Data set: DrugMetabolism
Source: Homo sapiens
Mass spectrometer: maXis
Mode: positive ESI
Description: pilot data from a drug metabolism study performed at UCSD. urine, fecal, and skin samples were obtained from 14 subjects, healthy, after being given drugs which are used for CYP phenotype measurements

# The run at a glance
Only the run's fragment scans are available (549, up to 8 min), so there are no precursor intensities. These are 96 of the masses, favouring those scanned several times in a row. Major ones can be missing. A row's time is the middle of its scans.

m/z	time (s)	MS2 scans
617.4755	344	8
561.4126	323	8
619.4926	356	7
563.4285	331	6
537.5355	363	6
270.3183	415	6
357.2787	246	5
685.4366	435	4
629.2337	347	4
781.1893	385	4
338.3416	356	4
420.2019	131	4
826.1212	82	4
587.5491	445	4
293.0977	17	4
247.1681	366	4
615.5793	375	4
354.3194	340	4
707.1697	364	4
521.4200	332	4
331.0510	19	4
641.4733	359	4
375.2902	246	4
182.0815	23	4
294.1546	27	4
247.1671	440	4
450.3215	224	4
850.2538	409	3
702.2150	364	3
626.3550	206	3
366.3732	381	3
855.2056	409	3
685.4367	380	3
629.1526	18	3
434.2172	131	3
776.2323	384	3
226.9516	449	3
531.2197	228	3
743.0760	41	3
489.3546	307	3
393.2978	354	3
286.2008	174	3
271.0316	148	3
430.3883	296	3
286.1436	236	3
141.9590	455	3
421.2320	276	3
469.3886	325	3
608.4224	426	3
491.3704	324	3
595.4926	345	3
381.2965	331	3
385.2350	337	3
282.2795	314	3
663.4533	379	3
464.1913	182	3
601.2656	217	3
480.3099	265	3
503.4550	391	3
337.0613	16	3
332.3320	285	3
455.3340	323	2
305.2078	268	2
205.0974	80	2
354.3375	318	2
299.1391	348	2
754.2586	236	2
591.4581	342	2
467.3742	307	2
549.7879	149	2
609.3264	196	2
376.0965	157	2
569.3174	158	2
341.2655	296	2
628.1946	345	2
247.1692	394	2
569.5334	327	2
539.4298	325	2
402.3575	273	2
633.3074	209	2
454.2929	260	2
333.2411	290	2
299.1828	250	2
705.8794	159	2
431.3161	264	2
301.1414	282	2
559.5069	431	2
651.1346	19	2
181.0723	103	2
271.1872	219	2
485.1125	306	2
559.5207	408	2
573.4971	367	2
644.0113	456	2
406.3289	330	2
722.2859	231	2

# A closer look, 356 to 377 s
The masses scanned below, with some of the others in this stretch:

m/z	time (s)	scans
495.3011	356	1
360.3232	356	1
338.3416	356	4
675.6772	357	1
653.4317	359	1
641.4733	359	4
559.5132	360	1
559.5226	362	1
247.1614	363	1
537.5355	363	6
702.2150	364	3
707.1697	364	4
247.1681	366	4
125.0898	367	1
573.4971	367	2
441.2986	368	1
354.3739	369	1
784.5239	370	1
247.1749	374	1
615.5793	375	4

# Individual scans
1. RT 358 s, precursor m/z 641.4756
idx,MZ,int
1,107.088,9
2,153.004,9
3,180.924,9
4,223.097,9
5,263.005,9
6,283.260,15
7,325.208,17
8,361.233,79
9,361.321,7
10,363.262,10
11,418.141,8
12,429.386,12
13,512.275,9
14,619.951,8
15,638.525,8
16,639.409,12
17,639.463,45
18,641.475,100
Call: Best ion formula, uncertain: C40H65O6+. This scan alone may not settle the call. Some main peaks are unassigned, so the spectrum may be mixed.

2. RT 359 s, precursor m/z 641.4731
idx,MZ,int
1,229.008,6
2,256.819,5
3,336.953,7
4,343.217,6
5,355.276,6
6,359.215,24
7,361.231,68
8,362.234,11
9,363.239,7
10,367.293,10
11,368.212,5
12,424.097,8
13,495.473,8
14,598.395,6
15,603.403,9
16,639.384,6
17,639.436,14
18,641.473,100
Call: Best ion formula, uncertain: C40H65O6+. This scan alone may not settle the call. Some main peaks are unassigned, so the spectrum may be mixed.

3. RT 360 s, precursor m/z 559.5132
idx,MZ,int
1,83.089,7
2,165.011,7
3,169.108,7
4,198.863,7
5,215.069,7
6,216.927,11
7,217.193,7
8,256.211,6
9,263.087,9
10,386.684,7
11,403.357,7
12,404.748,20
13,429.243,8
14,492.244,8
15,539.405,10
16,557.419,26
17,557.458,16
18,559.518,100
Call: Best ion formula, uncertain: C34H68N2NaO2+. This ion alone may not settle the call.

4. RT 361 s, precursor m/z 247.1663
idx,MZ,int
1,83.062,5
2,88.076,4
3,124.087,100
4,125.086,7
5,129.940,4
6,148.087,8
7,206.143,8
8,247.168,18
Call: Best ion formula, uncertain: C12H19N6+. This scan alone may not settle the call. Estimated probability 0.90.
Peaks: m/z 83.062 C4H7N2+ | m/z 124.087 C6H10N3+ | m/z 148.087 C8H10N3+ loss of C4H9N3 | m/z 247.168 C12H19N6+ (precursor)

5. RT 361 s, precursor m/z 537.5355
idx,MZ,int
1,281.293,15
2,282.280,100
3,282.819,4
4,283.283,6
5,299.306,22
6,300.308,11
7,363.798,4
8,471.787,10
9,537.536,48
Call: [M+H]+ of C34H68N2O2; a weak lead is N-[2-(hexadecanoylamino)ethyl]hexadecanamide, CCCCCCCCCCCCCCCC(=O)NCCNC(=O)CCCCCCCCCCCCCCC or something close to it. Estimated probability 0.63. Likely class: Fatty Acyls. This scan alone may not settle the call.
Peaks: m/z 282.280 C18H36NO+ | m/z 299.306 C18H39N2O+ | m/z 537.536 C34H69N2O2+ (precursor)

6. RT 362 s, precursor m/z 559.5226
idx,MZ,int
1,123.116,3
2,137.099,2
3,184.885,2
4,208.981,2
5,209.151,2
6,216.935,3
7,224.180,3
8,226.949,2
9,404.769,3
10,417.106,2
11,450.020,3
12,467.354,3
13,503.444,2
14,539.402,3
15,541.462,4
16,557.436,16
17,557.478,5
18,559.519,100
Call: Best ion formula, uncertain: C34H68N2NaO2+. This ion alone may not settle the call.

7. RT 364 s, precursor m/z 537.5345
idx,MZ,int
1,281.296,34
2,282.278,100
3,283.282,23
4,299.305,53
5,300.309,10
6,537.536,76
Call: [M+H]+ of C34H68N2O2; a weak lead is N-[2-(hexadecanoylamino)ethyl]hexadecanamide, CCCCCCCCCCCCCCCC(=O)NCCNC(=O)CCCCCCCCCCCCCCC or something close to it. Estimated probability 0.68. Likely class: Fatty Acyls.
Peaks: m/z 281.296 C18H37N2+ | m/z 282.278 C18H36NO+ | m/z 299.305 C18H39N2O+ | m/z 537.536 C34H69N2O2+ (precursor)

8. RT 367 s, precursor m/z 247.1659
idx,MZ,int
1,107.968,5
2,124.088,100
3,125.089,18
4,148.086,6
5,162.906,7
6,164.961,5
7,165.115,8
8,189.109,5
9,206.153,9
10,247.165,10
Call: Best ion formula, uncertain: C12H19N6+. This scan alone may not settle the call. Estimated probability 0.90.
Peaks: m/z 124.088 C6H10N3+ | m/z 165.115 C8H13N4+ loss of C4H6N2 | m/z 247.165 C12H19N6+ (precursor)

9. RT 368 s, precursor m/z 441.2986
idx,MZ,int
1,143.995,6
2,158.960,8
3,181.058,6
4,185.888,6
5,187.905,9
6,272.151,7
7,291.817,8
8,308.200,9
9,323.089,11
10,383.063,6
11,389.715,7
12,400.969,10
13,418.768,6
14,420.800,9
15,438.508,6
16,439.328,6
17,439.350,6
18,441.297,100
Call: Best ion formula, uncertain: C26H42NaO4+. This ion alone may not settle the call.

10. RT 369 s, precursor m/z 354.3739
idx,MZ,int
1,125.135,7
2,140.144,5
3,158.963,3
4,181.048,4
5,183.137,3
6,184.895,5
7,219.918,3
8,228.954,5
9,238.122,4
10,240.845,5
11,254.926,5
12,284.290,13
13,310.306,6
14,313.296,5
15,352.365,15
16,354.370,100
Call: Best ion formula, uncertain: C23H48NO+. This scan alone may not settle the call.

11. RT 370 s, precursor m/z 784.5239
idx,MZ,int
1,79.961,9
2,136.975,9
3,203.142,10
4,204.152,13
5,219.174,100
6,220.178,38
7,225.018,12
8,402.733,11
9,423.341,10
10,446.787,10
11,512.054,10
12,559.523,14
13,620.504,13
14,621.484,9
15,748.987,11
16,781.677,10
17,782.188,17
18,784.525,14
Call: Ion C48H70N3O6+, likely [M+H]+ of C48H69N3O6; structure open. Estimated probability 0.75.
Peaks: m/z 219.174 C15H23O+ | m/z 784.525 C48H70N3O6+ (precursor)

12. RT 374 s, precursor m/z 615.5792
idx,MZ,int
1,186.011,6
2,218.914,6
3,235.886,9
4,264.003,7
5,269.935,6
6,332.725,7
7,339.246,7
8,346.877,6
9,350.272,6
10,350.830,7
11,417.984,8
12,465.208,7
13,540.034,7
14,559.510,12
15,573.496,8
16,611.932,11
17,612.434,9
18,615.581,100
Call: Best ion formula, uncertain: C38H76N2NaO2+. This ion alone may not settle the call.

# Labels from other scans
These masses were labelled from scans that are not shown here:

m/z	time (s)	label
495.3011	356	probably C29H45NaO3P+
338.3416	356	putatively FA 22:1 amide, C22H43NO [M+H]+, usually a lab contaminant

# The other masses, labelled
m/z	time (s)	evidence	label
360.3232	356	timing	probably [M+Na]+ of the molecule that gives 338.3416 (putatively FA 22:1 amide), usually a lab contaminant
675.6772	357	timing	probably [2M+H]+ of the molecule that gives 338.3416 (putatively FA 22:1 amide), usually a lab contaminant
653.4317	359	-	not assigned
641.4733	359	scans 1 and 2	tentatively C40H65O6+ (the spectrum may be mixed)
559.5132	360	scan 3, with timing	probably [M+Na]+ of the molecule that gives 537.5355 (tentatively N-[2-(hexadecanoylamino)ethyl]hexadecanamide or an isomer), usually a lab contaminant
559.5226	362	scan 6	tentatively C34H68N2NaO2+
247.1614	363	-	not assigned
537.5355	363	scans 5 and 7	tentatively N-[2-(hexadecanoylamino)ethyl]hexadecanamide or an isomer, C34H68N2O2 [M+H]+, usually a lab contaminant
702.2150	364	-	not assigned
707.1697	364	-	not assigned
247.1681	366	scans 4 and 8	tentatively C12H19N6+
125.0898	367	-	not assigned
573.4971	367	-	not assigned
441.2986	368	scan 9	tentatively C26H42NaO4+
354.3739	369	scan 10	tentatively C23H48NO+
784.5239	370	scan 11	probably C48H69N3O6 [M+H]+
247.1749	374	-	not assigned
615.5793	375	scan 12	tentatively C38H76N2NaO2+

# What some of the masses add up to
- At 356 s, 3 masses probably come from one molecule, putatively FA 22:1 amide (C22H43NO), usually a lab contaminant: 338.3416 [M+H]+, 360.3232 [M+Na]+ and 675.6772 [2M+H]+.
- At 363 s, 2 masses probably come from one molecule, tentatively N-[2-(hexadecanoylamino)ethyl]hexadecanamide or an isomer (C34H68N2O2), usually a lab contaminant: 537.5355 [M+H]+ and 559.5132 [M+Na]+.